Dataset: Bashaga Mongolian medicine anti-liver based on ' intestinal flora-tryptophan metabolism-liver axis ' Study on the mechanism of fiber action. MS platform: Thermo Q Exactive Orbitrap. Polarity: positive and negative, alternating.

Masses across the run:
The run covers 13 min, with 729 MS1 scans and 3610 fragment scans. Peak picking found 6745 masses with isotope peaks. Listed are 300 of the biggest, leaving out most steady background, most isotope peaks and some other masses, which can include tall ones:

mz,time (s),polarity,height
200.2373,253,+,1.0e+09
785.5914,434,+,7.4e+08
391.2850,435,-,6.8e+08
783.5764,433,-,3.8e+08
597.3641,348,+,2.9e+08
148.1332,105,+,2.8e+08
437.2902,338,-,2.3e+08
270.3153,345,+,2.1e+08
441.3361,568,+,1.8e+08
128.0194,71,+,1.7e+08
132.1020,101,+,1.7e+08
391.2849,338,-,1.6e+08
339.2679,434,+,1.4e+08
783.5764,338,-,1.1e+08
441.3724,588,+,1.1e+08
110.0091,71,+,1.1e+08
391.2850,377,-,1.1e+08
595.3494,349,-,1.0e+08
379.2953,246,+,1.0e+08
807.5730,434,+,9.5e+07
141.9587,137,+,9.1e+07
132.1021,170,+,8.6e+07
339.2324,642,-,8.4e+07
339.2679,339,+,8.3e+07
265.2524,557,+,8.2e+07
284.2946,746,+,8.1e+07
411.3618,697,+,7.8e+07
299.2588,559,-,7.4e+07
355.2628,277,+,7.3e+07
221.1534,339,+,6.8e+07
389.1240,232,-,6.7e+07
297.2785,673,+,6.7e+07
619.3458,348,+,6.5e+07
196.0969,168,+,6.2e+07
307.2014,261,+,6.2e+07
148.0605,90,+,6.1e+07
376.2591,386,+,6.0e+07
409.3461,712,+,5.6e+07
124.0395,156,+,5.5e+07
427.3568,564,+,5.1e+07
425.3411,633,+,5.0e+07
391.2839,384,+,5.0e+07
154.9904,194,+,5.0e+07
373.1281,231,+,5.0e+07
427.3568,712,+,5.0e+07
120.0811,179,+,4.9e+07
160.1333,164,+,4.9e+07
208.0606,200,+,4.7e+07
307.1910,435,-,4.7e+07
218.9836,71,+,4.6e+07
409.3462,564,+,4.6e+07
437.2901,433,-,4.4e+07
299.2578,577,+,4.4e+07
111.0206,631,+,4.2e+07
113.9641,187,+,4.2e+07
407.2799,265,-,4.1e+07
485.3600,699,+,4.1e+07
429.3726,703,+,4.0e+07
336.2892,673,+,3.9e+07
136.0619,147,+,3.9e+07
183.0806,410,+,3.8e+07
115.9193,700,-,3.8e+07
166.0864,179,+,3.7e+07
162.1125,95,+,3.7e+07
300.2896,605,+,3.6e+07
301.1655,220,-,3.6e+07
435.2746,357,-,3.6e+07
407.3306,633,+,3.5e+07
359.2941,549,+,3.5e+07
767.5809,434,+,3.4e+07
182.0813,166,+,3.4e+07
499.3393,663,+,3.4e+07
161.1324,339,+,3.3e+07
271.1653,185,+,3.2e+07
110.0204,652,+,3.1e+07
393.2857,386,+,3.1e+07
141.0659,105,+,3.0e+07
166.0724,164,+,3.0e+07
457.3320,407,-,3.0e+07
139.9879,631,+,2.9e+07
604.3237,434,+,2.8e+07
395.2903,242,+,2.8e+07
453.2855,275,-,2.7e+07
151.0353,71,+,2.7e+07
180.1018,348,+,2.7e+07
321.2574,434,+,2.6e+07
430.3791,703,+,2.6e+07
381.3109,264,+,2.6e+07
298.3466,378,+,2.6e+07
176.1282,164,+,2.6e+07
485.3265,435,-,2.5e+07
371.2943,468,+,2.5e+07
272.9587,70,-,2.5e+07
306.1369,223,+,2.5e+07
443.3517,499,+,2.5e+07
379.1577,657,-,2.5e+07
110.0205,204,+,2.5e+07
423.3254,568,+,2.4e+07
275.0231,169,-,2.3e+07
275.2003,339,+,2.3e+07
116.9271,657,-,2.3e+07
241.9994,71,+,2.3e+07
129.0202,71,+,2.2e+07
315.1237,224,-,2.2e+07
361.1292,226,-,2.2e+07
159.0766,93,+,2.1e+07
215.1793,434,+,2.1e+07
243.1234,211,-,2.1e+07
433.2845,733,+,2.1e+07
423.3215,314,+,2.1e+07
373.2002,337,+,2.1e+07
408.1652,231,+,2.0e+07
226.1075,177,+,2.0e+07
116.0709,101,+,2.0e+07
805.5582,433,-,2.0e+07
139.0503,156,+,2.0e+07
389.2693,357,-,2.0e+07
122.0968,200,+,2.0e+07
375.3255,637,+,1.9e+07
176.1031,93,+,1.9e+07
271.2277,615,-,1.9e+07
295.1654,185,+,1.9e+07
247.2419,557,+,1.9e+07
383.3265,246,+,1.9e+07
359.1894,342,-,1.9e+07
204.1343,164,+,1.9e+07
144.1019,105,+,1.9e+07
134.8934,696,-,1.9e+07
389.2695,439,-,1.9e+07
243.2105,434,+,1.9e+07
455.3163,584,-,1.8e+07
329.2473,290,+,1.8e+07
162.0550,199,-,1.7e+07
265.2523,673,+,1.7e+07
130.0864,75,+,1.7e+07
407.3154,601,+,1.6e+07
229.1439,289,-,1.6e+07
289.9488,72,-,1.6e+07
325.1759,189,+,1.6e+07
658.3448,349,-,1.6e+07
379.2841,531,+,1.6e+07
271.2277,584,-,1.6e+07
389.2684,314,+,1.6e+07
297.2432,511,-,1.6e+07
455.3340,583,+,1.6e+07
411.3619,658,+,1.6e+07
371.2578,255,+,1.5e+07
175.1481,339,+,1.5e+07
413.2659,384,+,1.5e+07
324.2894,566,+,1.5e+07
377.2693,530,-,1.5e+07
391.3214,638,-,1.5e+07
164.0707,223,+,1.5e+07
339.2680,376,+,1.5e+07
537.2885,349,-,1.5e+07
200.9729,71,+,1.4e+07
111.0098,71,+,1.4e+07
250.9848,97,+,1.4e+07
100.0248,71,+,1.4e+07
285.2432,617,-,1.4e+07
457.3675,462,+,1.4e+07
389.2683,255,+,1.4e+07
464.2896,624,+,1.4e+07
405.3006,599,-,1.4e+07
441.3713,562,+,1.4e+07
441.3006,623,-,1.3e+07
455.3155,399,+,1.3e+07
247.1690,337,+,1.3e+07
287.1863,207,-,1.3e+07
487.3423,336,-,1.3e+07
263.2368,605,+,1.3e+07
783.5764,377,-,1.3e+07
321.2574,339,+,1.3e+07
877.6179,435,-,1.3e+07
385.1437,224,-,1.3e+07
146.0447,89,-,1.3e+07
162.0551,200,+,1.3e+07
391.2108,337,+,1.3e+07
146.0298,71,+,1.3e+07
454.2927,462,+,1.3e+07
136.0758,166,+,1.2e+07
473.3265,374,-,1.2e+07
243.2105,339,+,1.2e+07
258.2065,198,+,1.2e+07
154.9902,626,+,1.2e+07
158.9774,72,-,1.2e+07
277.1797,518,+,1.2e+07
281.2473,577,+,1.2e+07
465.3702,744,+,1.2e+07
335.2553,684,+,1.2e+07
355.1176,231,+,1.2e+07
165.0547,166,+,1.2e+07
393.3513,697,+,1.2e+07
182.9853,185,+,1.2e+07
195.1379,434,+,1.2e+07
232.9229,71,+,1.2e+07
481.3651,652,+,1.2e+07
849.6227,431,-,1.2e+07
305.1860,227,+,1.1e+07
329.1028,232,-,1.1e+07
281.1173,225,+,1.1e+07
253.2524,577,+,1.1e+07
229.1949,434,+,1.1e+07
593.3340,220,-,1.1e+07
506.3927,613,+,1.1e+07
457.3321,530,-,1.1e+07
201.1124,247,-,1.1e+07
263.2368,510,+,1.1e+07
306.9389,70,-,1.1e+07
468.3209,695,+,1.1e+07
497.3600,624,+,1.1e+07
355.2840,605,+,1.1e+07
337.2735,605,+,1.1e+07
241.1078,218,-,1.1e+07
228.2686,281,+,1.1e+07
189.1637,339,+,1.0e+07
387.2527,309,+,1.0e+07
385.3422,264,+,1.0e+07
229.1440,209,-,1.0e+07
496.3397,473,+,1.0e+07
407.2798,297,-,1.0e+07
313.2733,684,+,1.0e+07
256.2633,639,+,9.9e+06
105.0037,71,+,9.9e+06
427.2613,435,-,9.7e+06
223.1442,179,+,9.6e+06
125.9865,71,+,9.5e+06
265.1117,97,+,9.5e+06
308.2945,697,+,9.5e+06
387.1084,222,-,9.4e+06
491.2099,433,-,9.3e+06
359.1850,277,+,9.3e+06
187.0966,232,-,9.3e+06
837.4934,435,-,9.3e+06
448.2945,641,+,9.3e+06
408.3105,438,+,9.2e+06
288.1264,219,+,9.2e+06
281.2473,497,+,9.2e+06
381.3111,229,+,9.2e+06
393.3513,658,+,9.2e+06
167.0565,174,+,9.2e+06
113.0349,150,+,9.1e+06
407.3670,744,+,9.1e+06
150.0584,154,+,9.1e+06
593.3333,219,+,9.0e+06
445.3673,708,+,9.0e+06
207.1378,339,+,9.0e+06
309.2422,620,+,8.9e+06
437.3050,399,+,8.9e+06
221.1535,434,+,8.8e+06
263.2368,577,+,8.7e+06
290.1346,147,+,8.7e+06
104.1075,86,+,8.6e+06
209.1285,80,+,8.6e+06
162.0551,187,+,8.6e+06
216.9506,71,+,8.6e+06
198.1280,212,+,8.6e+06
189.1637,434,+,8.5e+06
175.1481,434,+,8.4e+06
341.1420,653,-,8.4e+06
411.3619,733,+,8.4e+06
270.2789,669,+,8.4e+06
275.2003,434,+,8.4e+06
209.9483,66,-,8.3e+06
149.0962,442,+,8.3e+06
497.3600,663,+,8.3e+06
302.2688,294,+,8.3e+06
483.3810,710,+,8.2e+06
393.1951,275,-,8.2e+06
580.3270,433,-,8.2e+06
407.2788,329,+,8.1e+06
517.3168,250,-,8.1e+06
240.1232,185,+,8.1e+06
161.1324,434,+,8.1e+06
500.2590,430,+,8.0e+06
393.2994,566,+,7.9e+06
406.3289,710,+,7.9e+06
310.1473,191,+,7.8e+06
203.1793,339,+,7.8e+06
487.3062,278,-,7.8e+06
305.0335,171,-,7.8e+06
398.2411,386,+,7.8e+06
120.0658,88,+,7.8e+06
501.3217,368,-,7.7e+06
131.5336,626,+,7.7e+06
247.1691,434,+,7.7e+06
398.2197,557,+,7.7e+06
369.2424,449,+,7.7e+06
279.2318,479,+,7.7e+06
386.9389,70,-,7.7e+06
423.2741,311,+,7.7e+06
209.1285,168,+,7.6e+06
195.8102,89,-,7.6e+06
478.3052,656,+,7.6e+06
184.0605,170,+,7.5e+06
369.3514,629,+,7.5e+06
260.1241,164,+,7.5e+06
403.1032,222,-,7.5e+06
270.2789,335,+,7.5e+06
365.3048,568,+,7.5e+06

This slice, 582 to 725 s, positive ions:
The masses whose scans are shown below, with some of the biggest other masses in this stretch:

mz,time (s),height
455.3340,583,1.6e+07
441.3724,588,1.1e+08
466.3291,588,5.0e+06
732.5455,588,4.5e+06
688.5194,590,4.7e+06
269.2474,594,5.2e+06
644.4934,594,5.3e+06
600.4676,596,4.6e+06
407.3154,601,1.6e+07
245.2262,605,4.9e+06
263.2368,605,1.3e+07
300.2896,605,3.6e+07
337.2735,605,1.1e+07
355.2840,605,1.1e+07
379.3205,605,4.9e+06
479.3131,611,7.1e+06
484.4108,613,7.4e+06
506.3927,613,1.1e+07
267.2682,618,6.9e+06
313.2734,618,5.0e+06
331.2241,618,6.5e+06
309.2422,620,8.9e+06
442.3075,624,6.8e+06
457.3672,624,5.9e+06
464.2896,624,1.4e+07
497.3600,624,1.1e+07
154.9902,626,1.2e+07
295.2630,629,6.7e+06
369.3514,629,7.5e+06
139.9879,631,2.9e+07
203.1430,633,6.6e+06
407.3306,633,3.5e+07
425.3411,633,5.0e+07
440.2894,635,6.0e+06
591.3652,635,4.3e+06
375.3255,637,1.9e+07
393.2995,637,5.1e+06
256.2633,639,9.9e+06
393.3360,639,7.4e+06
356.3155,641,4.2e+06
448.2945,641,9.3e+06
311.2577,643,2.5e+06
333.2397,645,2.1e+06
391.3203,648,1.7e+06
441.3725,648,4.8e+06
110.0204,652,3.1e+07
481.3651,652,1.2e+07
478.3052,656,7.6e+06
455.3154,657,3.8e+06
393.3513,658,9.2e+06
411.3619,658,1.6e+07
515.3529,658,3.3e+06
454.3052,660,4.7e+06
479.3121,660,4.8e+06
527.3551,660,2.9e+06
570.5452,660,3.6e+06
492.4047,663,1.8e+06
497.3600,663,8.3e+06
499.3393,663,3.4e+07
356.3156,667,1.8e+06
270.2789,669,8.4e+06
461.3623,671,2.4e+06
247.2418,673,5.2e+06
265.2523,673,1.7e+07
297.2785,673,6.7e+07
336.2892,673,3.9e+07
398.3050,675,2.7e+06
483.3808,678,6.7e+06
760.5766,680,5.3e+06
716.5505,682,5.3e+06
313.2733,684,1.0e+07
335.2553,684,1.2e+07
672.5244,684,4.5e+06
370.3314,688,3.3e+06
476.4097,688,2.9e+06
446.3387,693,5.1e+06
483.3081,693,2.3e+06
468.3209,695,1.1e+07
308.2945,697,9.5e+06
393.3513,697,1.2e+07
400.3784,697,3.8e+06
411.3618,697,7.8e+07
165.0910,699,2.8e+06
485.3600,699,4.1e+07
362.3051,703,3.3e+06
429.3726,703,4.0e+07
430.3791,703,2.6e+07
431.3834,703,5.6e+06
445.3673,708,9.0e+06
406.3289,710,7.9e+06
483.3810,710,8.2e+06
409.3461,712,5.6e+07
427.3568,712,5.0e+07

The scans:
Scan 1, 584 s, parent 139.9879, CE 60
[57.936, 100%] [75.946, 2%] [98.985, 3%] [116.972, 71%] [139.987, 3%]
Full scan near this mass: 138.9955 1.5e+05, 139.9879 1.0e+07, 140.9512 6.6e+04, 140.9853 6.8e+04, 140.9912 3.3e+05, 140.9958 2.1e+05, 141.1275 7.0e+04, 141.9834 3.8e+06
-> Likely inorganic or metal-containing ion. (p = 0.80)

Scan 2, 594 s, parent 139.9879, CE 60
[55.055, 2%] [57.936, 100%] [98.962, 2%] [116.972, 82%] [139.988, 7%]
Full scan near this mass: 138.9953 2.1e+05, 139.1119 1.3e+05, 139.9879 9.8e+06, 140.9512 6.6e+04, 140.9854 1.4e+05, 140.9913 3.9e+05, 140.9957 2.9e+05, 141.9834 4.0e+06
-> Likely inorganic or metal-containing ion. (p = 0.80)

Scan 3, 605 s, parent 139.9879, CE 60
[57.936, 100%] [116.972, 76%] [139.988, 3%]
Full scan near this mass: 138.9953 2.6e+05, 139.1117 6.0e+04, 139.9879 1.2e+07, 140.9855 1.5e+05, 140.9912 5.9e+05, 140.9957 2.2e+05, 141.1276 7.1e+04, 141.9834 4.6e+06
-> Likely inorganic or metal-containing ion. (p = 0.80)

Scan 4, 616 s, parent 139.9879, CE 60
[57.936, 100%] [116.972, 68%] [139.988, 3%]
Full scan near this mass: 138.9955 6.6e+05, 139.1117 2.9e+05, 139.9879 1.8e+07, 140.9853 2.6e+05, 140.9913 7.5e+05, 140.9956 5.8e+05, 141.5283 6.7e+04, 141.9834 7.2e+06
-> Likely inorganic or metal-containing ion. (p = 0.80)

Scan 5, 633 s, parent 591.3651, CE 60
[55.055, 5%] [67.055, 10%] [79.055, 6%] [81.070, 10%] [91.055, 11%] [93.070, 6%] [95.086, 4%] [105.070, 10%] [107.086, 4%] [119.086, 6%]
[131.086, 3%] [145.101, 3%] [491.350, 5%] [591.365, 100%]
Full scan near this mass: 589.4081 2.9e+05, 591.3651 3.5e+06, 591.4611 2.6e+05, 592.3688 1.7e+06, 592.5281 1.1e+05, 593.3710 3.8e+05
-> By mass alone: 145.101 C11H13+, 131.086 C10H11+, 119.086 C9H11+, 107.086 C8H11+, 105.070 C8H9+, 95.086 C7H11+, 93.070 C7H9+, 91.055 C7H7+, 81.070 C6H9+. Commonly read as 91.055 (benzyl or tropylium), though other structures fit.

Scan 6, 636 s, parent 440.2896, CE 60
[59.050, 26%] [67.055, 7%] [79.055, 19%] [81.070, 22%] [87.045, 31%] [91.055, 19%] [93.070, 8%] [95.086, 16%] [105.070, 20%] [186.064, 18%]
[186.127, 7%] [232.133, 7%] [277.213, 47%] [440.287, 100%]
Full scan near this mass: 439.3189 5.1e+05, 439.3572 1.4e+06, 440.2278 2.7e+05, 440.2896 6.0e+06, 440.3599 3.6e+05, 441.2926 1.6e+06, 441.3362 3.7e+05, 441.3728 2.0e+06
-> By mass alone: 105.070 C8H9+, 95.086 C7H11+, 93.070 C7H9+, 91.055 C7H7+, 87.045 C4H7O2+, 81.070 C6H9+, 79.055 C6H7+. Commonly read as 91.055 (benzyl or tropylium), though other structures fit.

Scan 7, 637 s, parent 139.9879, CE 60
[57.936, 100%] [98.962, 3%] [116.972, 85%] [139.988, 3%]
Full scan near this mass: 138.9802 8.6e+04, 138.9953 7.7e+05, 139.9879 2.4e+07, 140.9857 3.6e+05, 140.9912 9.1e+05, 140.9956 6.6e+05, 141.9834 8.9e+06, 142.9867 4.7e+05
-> Likely inorganic or metal-containing ion. (p = 0.80)

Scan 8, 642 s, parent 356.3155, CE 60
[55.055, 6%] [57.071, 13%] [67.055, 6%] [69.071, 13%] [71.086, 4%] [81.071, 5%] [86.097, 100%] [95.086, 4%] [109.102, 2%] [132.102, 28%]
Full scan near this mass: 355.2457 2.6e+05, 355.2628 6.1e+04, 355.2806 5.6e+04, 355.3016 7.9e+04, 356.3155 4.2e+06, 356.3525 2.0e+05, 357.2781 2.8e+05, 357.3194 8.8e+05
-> Likely formula C21H41NO3 ([M+H]+, ion C21H42NO3+). (p = 0.98). Likely class: Carboxylic acids and derivatives.
Possible structures for C21H41NO3 [M+H]+ (probability): 4-methyl-2-(pentadecanoylamino)pentanoic acid, CCCCCCCCCCCCCCC(=O)NC(CC(C)C)C(=O)O (in silico), p=0.09; 3-methyl-2-(pentadecanoylamino)pentanoic acid, CCCCCCCCCCCCCCC(=O)NC(C(=O)O)C(C)CC, p=0.05; something else, p=0.86
Peak assignments: 55.055 = C4H7+; 57.071 = C4H9+; 67.055 = C5H7+; 69.071 = C5H9+; 81.071 = C6H9+; 86.097 = C5H12N+; 132.102 = C6H14NO2+

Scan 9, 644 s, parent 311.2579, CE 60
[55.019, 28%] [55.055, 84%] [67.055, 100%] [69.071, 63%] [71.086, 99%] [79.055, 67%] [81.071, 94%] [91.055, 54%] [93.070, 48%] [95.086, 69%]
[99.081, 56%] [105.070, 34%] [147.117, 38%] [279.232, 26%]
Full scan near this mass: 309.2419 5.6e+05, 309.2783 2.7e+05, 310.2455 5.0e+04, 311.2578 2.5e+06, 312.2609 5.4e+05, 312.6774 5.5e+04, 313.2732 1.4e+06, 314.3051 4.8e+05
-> Tentatively the lipid FA 18:2;O methyl ester (C19H34O3, [M+H]+). (p = 0.52).
Peak assignments: 55.019 = C3H3O+; 55.055 = C4H7+; 67.055 = C5H7+; 69.071 = C5H9+; 71.086 = C5H11+; 79.055 = C6H7+; 81.071 = C6H9+; 91.055 = C7H7+; 93.070 = C7H9+; 95.086 = C7H11+; 99.081 = C6H11O+; 105.070 = C8H9+; 147.117 = C11H15+; 279.232 = C18H31O2+ loss of CH4O

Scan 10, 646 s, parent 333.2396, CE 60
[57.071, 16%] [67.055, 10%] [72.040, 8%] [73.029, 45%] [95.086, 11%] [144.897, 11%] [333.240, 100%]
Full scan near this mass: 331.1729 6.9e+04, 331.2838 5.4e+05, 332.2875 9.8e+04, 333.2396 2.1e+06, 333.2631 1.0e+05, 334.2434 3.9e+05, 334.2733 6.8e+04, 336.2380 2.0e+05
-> Comes out with scan 9, and the two masses fit one molecule, C19H34O3, as [M+H]+ there and [M+Na]+ here. That would make the ion C19H34NaO3+.
Peak assignments: 57.071 = C4H9+; 67.055 = C5H7+; 73.029 = C3H5O2+; 95.086 = C7H11+; 333.240 = C19H34NaO3+ precursor

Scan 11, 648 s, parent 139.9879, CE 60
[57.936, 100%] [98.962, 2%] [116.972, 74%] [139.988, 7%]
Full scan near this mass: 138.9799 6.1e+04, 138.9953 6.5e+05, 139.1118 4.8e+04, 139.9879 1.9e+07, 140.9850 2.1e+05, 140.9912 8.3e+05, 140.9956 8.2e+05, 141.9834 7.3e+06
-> Likely inorganic or metal-containing ion. (p = 0.80)

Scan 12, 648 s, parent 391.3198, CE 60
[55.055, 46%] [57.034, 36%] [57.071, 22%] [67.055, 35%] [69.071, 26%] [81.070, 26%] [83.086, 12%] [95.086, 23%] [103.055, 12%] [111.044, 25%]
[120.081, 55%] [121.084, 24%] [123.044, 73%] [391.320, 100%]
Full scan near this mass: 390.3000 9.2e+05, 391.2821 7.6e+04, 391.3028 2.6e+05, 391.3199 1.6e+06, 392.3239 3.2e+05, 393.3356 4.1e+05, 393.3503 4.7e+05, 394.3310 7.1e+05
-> By mass alone: 123.044 C7H7O2+, 120.081 C8H10N+, 111.044 C6H7O2+, 103.055 C8H7+, 95.086 C7H11+, 83.086 C6H11+, 81.070 C6H9+, 67.055 C5H7+. Commonly read as 120.081 (phenylalanine immonium), though other structures fit.

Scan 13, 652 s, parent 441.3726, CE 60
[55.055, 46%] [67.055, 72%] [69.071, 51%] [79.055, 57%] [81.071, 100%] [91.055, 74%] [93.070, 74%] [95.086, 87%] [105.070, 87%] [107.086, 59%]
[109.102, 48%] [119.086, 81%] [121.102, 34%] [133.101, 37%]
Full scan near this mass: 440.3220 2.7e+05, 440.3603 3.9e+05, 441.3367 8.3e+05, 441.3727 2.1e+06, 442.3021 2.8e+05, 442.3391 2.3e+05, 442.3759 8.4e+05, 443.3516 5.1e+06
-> Likely formula C30H48O2 ([M+H]+, ion C30H49O2+). (p = 0.81). Likely class: Prenol lipids.
Possible structures for C30H48O2 [M+H]+ (probability): Soyaspongenol C, CC1(C)C=CC2(C)CCC3(C)C(=CCC4C5(C)CCC(O)C(C)(CO)C5CCC43C)C2C1, p=0.08; betulone, C=C(C)C1CCC2(CO)CCC3(C)C(CCC4C5(C)CCC(=O)C(C)(C)C5CCC43C)C12, p=0.08; allobetulone, CC1(C)CCC23CCC4(C)C(CCC5C6(C)CCC(=O)C(C)(C)C6CCC54C)C2C1OC3, p=0.06; something else, p=0.78
Peak assignments: 55.055 = C4H7+; 67.055 = C5H7+; 69.071 = C5H9+; 79.055 = C6H7+; 81.071 = C6H9+; 91.055 = C7H7+; 93.070 = C7H9+; 95.086 = C7H11+; 105.070 = C8H9+; 107.086 = C8H11+; 109.102 = C8H13+; 119.086 = C9H11+; 121.102 = C9H13+; 133.101 = C10H13+

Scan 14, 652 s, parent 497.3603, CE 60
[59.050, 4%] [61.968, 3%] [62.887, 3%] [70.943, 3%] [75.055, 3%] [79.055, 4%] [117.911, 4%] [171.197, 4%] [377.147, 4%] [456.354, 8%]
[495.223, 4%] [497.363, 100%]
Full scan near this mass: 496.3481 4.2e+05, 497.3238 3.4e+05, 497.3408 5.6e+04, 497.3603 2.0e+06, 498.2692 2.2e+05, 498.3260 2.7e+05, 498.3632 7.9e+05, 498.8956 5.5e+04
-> Best ion formula, uncertain: C30H50NaO4+. This ion alone may not settle the call.

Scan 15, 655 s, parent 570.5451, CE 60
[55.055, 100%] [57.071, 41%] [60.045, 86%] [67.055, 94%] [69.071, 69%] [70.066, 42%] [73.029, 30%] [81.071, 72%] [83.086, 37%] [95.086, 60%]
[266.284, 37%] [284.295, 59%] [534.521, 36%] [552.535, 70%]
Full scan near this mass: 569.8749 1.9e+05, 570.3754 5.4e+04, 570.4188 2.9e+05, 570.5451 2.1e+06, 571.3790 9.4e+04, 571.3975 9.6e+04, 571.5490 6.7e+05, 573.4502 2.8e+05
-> Likely formula C35H71NO4 ([M+H]+, ion C35H72NO4+). (p = 0.98). Likely class: Sphingolipids.
Peak assignments: 55.055 = C4H7+; 57.071 = C4H9+; 60.045 = C2H6NO+; 67.055 = C5H7+; 69.071 = C5H9+; 70.066 = C4H8N+; 73.029 = C3H5O2+; 81.071 = C6H9+; 83.086 = C6H11+; 95.086 = C7H11+

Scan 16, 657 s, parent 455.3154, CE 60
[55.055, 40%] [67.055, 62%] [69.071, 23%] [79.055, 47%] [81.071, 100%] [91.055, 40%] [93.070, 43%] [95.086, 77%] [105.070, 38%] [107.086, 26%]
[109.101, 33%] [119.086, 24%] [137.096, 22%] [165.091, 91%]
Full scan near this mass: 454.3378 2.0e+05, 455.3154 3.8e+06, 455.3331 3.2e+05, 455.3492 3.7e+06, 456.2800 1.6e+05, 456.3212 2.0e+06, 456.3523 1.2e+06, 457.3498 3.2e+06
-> Tentatively 13'-carboxy-alpha-tocotrienol, CC(=CCCC(C)=CCCC1(C)CCc2c(C)c(O)c(C)c(C)c2O1)CCC=C(C)C(=O)O or a related isomer (C29H42O4, [M+H]+). (p = 0.51) Likely class: Prenol lipids. The spectrum may be mixed.
Possible structures for C29H42O4 [M+H]+ (probability): 13'-carboxy-alpha-tocotrienol, CC(=CCCC(C)=CCCC1(C)CCc2c(C)c(O)c(C)c(C)c2O1)CCC=C(C)C(=O)O, p=0.36; CC(=CCCC1(C)CCc2cc(O)c(C)c(C)c2O1)CCC=C(C)CC(C)C=C(C)C(=O)O, p=0.07; something else, p=0.57
Peak assignments: 55.055 = C4H7+; 67.055 = C5H7+; 69.071 = C5H9+; 79.055 = C6H7+; 81.071 = C6H9+; 91.055 = C7H7+; 93.070 = C7H9+; 95.086 = C7H11+; 105.070 = C8H9+; 107.086 = C8H11+; 109.101 = C8H13+; 119.086 = C9H11+; 137.096 = C9H13O+; 165.091 = C10H13O2+

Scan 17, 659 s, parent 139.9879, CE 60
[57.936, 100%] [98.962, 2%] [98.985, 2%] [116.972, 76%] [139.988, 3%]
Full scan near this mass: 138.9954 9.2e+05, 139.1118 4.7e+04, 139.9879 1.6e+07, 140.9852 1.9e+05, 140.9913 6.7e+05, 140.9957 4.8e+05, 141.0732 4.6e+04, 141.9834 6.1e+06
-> Likely inorganic or metal-containing ion. (p = 0.80)

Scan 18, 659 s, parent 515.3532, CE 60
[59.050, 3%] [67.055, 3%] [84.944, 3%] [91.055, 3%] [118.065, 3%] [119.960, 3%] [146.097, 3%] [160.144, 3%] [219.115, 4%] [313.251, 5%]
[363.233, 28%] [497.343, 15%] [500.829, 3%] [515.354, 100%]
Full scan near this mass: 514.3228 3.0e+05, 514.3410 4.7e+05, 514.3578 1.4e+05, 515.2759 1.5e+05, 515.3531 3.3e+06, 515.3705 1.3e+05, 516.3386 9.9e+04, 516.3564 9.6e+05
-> Formula candidates: C35H47O3+ 0.54. Under C35H47O3+: fragments: 497.343 C35H45O2+, 363.233 C25H31O2+, 91.055 C7H7+, 67.055 C5H7+, 59.050 C3H7O+.

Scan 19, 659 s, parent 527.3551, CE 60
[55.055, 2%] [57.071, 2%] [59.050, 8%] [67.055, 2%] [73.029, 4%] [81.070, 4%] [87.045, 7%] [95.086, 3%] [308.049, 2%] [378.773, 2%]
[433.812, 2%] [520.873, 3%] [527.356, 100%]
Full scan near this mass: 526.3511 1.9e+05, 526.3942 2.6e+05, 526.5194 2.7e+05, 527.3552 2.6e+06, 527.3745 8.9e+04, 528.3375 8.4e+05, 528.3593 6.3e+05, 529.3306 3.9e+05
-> By mass alone: 95.086 C7H11+, 87.045 C4H7O2+, 81.070 C6H9+, 73.029 C3H5O2+, 55.055 C4H7+.

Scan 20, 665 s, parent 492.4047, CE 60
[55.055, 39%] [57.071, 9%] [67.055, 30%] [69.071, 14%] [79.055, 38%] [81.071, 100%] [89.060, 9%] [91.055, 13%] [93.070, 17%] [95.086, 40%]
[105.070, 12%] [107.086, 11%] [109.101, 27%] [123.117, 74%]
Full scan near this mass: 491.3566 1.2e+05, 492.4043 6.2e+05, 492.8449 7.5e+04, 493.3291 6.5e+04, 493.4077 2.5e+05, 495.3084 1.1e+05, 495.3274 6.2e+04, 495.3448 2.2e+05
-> Best ion formula, uncertain: C30H54NO4+. (p = 0.76).
Peak assignments: 55.055 = C4H7+; 57.071 = C4H9+; 67.055 = C5H7+; 69.071 = C5H9+; 79.055 = C6H7+; 81.071 = C6H9+; 91.055 = C7H7+; 93.070 = C7H9+; 95.086 = C7H11+; 105.070 = C8H9+; 107.086 = C8H11+; 109.101 = C8H13+; 123.117 = C9H15+

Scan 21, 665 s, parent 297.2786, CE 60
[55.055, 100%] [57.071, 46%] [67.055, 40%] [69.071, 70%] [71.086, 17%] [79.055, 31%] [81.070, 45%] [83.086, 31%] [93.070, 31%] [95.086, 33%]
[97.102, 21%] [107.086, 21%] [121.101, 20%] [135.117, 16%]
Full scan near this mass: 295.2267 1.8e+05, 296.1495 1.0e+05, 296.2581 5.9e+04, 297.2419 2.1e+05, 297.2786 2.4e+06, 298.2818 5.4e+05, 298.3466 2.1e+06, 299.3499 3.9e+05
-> Tentatively the lipid FA 18:1 methyl ester (C19H36O2, [M+H]+). (p = 0.64).
Peak assignments: 55.055 = C4H7+; 57.071 = C4H9+; 67.055 = C5H7+; 69.071 = C5H9+; 71.086 = C5H11+; 79.055 = C6H7+; 81.070 = C6H9+; 83.086 = C6H11+; 93.070 = C7H9+; 95.086 = C7H11+; 97.102 = C7H13+; 107.086 = C8H11+; 121.101 = C9H13+; 135.117 = C10H15+

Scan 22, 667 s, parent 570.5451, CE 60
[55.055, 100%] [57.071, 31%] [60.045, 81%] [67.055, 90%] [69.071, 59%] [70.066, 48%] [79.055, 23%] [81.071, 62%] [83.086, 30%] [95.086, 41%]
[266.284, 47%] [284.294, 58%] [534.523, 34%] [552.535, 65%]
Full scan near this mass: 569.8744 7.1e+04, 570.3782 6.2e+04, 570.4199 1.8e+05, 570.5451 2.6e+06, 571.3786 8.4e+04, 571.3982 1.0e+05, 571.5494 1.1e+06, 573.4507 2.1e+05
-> Likely formula C35H71NO4 ([M+H]+, ion C35H72NO4+). (p = 0.98). Likely class: Sphingolipids.
Peak assignments: 55.055 = C4H7+; 57.071 = C4H9+; 60.045 = C2H6NO+; 67.055 = C5H7+; 69.071 = C5H9+; 70.066 = C4H8N+; 79.055 = C6H7+; 81.071 = C6H9+; 83.086 = C6H11+; 95.086 = C7H11+

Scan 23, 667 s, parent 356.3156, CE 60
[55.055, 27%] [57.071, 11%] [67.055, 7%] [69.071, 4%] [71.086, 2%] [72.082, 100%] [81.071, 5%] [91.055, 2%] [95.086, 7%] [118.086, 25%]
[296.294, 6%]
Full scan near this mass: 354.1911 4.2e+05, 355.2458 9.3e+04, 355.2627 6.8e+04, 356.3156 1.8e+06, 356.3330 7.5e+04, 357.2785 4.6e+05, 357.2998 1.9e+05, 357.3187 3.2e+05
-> Likely formula C21H41NO3 ([M+H]+, ion C21H42NO3+). (p = 0.97). Likely class: Carboxylic acids and derivatives.
Peak assignments: 55.055 = C4H7+; 57.071 = C4H9+; 67.055 = C5H7+; 72.082 = C4H10N+; 81.071 = C6H9+; 95.086 = C7H11+; 118.086 = C5H12NO2+

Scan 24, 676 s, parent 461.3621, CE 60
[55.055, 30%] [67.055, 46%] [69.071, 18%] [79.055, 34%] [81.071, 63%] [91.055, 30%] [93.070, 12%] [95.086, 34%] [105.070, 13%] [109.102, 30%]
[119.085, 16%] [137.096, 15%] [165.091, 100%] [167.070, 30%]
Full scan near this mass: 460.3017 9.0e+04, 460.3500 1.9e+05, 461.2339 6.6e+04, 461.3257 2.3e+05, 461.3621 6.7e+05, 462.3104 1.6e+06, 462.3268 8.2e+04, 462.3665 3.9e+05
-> Likely formula C29H48O4 ([M+H]+, ion C29H49O4+). (p = 0.77). Likely class: Prenol lipids.
Possible structures for C29H48O4 [M+H]+ (probability): 13'-carboxy-alpha-tocopherol, Cc1c(C)c2c(c(C)c1O)CCC(C)(CCCC(C)CCCC(C)CCCC(C)C(=O)O)O2, p=0.22; CCCC(Oc1c(C)c(C)c2c(c1C)CCC(C)(CCCC(C)CCCC(C)C)O2)C(=O)O, p=0.09; something else, p=0.69
Peak assignments: 55.055 = C4H7+; 67.055 = C5H7+; 69.071 = C5H9+; 79.055 = C6H7+; 81.071 = C6H9+; 91.055 = C7H7+; 93.070 = C7H9+; 95.086 = C7H11+; 105.070 = C8H9+; 109.102 = C8H13+; 119.085 = C9H11+; 137.096 = C9H13O+; 165.091 = C10H13O2+; 167.070 = C9H11O3+

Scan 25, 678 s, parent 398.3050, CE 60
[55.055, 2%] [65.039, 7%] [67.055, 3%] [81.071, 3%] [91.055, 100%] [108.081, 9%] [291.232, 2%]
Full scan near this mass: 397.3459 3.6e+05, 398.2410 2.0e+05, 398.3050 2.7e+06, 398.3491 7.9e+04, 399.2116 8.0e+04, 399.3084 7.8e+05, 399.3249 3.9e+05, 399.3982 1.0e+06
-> Composition C26H40NO2+; not identified further. (p = 1.00). Likely class: Fatty Acyls.
Peak assignments: 65.039 = C5H5+; 91.055 = C7H7+; 108.081 = C7H10N+

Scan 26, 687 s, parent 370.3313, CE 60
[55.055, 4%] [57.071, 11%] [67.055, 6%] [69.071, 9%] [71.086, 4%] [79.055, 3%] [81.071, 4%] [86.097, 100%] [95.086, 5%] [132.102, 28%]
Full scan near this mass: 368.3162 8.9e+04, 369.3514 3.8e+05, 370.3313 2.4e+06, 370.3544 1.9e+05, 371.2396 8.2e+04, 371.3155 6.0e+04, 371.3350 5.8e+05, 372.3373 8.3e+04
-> Likely formula C22H43NO3 ([M+H]+, ion C22H44NO3+). (p = 0.99). Likely class: Carboxylic acids and derivatives.
Possible structures for C22H43NO3 [M+H]+ (probability): Leu-C16:0, CCCCCCCCCCCCCCCC(=O)NC(CC(C)C)C(=O)O, p=0.18; N-Palmitoyl isoleucine, CCCCCCCCCCCCCCCC(=O)NC(C(=O)O)C(C)CC, p=0.17; 2-(hexadecanoylamino)hexanoic acid, CCCCCCCCCCCCCCCC(=O)NC(CCCC)C(=O)O, p=0.04; something else, p=0.61
Peak assignments: 55.055 = C4H7+; 57.071 = C4H9+; 67.055 = C5H7+; 69.071 = C5H9+; 71.086 = C5H11+; 81.071 = C6H9+; 86.097 = C5H12N+; 95.086 = C7H11+; 132.102 = C6H14NO2+

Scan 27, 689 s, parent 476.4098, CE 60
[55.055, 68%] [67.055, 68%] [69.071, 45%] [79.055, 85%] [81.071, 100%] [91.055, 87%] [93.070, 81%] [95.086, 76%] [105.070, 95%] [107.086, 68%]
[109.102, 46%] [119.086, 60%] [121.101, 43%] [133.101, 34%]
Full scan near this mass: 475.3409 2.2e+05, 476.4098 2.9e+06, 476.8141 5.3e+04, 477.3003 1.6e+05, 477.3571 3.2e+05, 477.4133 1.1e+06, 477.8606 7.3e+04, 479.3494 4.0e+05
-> Likely formula C30H50O3 ([M+NH4]+, ion C30H54NO3+). (p = 0.77).
Peak assignments: 55.055 = C4H7+; 67.055 = C5H7+; 69.071 = C5H9+; 79.055 = C6H7+; 81.071 = C6H9+; 91.055 = C7H7+; 93.070 = C7H9+; 95.086 = C7H11+; 105.070 = C8H9+; 107.086 = C8H11+; 109.102 = C8H13+; 119.086 = C9H11+; 121.101 = C9H13+; 133.101 = C10H13+

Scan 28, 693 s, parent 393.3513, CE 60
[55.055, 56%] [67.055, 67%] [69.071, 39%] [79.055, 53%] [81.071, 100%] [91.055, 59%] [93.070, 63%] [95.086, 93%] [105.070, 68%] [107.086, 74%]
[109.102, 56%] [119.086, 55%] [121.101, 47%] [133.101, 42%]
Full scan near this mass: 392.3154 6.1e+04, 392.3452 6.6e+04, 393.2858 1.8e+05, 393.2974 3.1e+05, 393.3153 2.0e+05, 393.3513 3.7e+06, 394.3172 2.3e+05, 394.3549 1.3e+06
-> Best ion formula, uncertain: C29H45+. (p = 0.74).
Peak assignments: 55.055 = C4H7+; 67.055 = C5H7+; 69.071 = C5H9+; 79.055 = C6H7+; 81.071 = C6H9+; 91.055 = C7H7+; 93.070 = C7H9+; 95.086 = C7H11+; 105.070 = C8H9+; 107.086 = C8H11+; 109.102 = C8H13+; 119.086 = C9H11+; 121.101 = C9H13+; 133.101 = C10H13+

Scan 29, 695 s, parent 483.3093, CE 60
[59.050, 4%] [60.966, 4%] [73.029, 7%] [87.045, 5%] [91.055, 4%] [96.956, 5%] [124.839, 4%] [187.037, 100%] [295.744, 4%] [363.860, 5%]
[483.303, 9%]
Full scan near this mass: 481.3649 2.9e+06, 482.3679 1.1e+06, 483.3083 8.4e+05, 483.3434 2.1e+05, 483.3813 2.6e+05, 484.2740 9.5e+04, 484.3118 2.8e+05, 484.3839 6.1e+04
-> By mass alone: 87.045 C4H7O2+, 73.029 C3H5O2+.

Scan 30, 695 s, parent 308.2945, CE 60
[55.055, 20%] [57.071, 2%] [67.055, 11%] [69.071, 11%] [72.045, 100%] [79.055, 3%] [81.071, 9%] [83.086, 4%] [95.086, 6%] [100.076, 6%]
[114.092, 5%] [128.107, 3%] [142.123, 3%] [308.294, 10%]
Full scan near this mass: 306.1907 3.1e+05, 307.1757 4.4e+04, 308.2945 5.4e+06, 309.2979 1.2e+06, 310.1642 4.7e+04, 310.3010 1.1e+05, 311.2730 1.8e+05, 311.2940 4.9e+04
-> Tentatively the lipid FA 18:2 amide of dimethylamine (C20H37NO, [M+H]+). (p = 0.65).
Peak assignments: 55.055 = C4H7+; 67.055 = C5H7+; 69.071 = C5H9+; 72.045 = C3H6NO+; 81.071 = C6H9+; 95.086 = C7H11+; 100.076 = C5H10NO+; 114.092 = C6H12NO+ loss of C14H26; 308.294 = C20H38NO+ precursor

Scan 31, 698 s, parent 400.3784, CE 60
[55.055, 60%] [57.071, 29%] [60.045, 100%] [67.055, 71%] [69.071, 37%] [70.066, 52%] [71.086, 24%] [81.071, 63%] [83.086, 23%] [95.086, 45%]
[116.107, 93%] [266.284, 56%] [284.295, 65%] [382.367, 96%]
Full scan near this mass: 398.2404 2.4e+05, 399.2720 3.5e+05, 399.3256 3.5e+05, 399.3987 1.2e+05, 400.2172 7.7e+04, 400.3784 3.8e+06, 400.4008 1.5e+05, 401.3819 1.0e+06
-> Likely the lipid Cer 24:0;O2 (C24H49NO3, [M+H]+). (p = 0.76).
Peak assignments: 55.055 = C4H7+; 57.071 = C4H9+; 60.045 = C2H6NO+; 67.055 = C5H7+; 69.071 = C5H9+; 70.066 = C4H8N+; 71.086 = C5H11+; 81.071 = C6H9+; 83.086 = C6H11+; 95.086 = C7H11+; 116.107 = C6H14NO+

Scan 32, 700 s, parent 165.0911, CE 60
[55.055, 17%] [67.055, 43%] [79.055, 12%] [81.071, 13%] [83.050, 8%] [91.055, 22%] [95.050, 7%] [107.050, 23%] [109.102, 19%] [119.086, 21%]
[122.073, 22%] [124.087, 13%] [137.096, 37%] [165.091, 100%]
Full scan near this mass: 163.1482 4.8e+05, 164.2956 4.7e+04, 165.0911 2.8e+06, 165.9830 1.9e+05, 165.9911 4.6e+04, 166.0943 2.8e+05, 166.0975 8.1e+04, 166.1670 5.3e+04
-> Likely formula C10H12O2 ([M+H]+, ion C10H13O2+). (p = 0.81).
Peak assignments: 55.055 = C4H7+ loss of C6H6O2; 67.055 = C5H7+ loss of C5H6O2; 79.055 = C6H7+ loss of C4H6O2; 81.071 = C6H9+ loss of C4H4O2; 83.050 = C5H7O+ loss of C5H6O; 91.055 = C7H7+ loss of C3H6O2; 95.050 = C6H7O+ loss of C4H6O; 107.050 = C7H7O+ loss of C3H6O; 109.102 = C8H13+ loss of C2O2; 119.086 = C9H11+ loss of CH2O2; 122.073 = C8H10O+•; 137.096 = C9H13O+ loss of CO; 165.091 = C10H13O2+ precursor

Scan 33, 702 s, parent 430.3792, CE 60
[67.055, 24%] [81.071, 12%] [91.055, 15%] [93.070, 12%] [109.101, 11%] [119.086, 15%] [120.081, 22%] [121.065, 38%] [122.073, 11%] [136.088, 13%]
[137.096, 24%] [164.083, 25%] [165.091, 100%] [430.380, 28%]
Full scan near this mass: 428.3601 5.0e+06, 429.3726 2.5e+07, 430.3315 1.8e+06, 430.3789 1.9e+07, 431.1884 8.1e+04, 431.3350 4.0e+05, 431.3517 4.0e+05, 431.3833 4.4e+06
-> By mass alone: 137.096 C9H13O+, 121.065 C8H9O+, 120.081 C8H10N+, 119.086 C9H11+, 109.101 C8H13+, 93.070 C7H9+, 91.055 C7H7+, 81.071 C6H9+. Commonly read as 120.081 (phenylalanine immonium), though other structures fit.

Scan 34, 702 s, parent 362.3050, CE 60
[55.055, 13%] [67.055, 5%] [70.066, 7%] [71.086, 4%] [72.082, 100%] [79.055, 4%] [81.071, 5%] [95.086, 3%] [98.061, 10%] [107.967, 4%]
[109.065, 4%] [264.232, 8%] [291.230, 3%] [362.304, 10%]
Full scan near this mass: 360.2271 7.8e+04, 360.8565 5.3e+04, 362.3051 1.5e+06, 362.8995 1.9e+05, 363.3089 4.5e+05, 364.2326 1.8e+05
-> Composition C23H40NO2+; not identified further. (p = 0.98). Likely class: Pyrrolidines.
Peak assignments: 55.055 = C4H7+; 67.055 = C5H7+; 70.066 = C4H8N+; 72.082 = C4H10N+; 81.071 = C6H9+; 98.061 = C5H8NO+; 264.232 = C17H30NO+ loss of C6H10O; 362.304 = C23H40NO2+ precursor

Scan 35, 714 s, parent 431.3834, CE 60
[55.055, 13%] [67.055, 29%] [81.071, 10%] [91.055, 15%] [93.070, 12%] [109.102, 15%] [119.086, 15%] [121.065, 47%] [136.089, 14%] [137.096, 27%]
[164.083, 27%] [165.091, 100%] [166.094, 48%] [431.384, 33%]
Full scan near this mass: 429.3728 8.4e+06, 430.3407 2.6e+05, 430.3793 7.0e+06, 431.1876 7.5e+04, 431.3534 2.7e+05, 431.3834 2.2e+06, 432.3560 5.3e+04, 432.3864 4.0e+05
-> By mass alone: 137.096 C9H13O+, 121.065 C8H9O+, 119.086 C9H11+, 109.102 C8H13+, 93.070 C7H9+, 91.055 C7H7+, 81.071 C6H9+.

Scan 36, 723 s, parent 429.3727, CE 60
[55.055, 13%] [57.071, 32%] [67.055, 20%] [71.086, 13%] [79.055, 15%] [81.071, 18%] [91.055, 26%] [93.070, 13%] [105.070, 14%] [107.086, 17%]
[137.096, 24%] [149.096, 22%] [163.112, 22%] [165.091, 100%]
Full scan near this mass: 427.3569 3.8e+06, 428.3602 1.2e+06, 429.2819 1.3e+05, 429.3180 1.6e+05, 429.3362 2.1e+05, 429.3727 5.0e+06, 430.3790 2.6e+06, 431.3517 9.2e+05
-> Composition C29H49O2+; not identified further. This scan alone may not settle the call. (p = 0.95).
Possible structures for C29H48O2 [M+H]+ (probability): Cc1c(C)c2c(c(C)c1O)C=CC(C)(CCCC(C)CCCC(C)CCCC(C)C)O2, p=0.32; CC(=CCC1=C(C)C(=O)C(C)=C(C)C1=O)CCCC(C)CCCC(C)CCCC(C)C, p=0.09; something else, p=0.59
Peak assignments: 55.055 = C4H7+; 57.071 = C4H9+; 67.055 = C5H7+; 71.086 = C5H11+; 79.055 = C6H7+; 81.071 = C6H9+; 91.055 = C7H7+; 93.070 = C7H9+; 105.070 = C8H9+; 107.086 = C8H11+; 137.096 = C9H13O+; 149.096 = C10H13O+; 163.112 = C11H15O+; 165.091 = C10H13O2+

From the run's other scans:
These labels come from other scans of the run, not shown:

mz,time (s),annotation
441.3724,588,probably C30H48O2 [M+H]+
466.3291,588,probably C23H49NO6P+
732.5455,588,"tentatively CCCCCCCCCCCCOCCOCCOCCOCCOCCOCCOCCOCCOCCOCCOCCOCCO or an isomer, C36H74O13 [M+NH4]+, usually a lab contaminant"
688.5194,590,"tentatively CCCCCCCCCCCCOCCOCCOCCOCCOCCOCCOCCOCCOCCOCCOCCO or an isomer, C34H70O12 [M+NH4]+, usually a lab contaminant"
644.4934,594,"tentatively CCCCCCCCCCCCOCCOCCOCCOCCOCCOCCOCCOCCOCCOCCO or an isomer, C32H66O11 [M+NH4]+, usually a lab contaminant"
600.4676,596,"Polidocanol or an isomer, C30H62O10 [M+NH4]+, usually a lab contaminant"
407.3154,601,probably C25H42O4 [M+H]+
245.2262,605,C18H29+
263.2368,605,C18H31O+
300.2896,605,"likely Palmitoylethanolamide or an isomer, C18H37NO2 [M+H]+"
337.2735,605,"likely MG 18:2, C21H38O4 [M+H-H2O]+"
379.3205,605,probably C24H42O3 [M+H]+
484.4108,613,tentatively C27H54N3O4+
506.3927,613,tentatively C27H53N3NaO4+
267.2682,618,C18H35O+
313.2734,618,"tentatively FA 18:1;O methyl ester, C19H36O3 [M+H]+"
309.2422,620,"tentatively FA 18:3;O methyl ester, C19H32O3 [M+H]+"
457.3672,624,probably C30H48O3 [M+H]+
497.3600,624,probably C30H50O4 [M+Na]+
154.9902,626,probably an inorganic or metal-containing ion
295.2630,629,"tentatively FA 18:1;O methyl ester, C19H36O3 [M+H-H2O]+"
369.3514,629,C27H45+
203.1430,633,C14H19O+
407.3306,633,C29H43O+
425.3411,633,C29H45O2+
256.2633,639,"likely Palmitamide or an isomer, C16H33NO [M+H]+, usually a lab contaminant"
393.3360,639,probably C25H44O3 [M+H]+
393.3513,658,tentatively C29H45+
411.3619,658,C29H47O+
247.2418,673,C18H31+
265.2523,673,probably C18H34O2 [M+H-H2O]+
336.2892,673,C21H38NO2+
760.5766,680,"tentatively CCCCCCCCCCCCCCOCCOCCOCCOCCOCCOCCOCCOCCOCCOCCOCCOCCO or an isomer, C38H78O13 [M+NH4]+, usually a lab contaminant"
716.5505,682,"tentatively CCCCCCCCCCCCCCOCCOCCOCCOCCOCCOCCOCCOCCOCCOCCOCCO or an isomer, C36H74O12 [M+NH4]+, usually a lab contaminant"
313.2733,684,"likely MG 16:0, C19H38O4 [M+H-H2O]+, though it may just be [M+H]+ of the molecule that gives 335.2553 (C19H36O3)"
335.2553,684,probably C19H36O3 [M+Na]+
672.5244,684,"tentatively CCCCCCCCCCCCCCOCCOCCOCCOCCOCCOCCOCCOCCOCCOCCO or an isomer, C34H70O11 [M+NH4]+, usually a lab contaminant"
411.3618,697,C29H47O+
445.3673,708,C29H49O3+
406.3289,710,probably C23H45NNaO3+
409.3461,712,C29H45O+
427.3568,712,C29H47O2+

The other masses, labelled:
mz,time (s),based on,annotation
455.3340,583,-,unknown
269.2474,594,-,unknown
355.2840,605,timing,probably [M+H]+ of the molecule that gives 337.2735 (likely MG 18:2)
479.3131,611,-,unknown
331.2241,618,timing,probably [M+Na]+ of the molecule that gives 309.2422 (tentatively FA 18:3;O methyl ester)
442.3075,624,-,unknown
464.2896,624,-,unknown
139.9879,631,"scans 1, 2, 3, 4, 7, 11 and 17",probably an inorganic or metal-containing ion
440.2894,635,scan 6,unknown
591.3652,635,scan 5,unknown
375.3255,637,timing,probably [M+H-H2O]+ of the molecule that gives 393.3360 (C25H44O3)
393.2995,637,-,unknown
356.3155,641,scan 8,probably C21H41NO3 [M+H]+
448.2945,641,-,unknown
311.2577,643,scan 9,"tentatively FA 18:2;O methyl ester, C19H34O3 [M+H]+"
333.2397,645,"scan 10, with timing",probably [M+Na]+ of the molecule that gives 311.2577 (tentatively FA 18:2;O methyl ester)
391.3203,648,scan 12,unknown
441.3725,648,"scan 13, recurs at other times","probably C30H48O2 [M+H]+ (perhaps background, or a peak's tail)"
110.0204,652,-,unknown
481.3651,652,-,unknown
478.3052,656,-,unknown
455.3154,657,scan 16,"tentatively 13'-carboxy-alpha-tocotrienol or an isomer, C29H42O4 [M+H]+ (the spectrum may be mixed)"
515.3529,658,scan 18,unknown
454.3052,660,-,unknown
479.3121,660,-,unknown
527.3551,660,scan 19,unknown
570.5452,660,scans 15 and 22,probably C35H71NO4 [M+H]+
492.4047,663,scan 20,tentatively C30H54NO4+
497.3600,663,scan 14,tentatively C30H50NaO4+
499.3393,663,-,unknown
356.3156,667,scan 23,probably C21H41NO3 [M+H]+
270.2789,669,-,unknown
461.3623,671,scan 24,probably C29H48O4 [M+H]+
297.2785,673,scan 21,"tentatively FA 18:1 methyl ester, C19H36O2 [M+H]+"
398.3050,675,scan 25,C26H40NO2+
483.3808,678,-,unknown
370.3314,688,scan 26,probably C22H43NO3 [M+H]+
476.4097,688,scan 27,probably C30H50O3 [M+NH4]+
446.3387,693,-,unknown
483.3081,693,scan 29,unknown
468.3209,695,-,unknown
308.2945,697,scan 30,"tentatively FA 18:2 amide of dimethylamine, C20H37NO [M+H]+"
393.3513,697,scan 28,tentatively C29H45+
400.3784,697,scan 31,"likely Cer 24:0;O2, C24H49NO3 [M+H]+"
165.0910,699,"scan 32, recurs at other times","probably C10H12O2 [M+H]+ (perhaps background, or a peak's tail)"
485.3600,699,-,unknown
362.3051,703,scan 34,C23H40NO2+
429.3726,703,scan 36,probably C29H49O2+
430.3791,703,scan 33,unknown
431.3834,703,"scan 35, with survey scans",probably an isotope peak of 430.3791
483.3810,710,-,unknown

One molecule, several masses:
- At 605 s, 2 masses probably come from one molecule, likely MG 18:2 (C21H38O4): 337.2735 [M+H-H2O]+ and 355.2840 [M+H]+.
- At 620 s, 2 masses probably come from one molecule, tentatively FA 18:3;O methyl ester (C19H32O3): 309.2422 [M+H]+ and 331.2241 [M+Na]+.
- At 639 s, 2 masses probably come from one molecule, C25H44O3: 393.3360 [M+H]+ and 375.3255 [M+H-H2O]+.
- At 643 s, 2 masses probably come from one molecule, tentatively FA 18:2;O methyl ester (C19H34O3): 311.2577 [M+H]+ and 333.2397 [M+Na]+.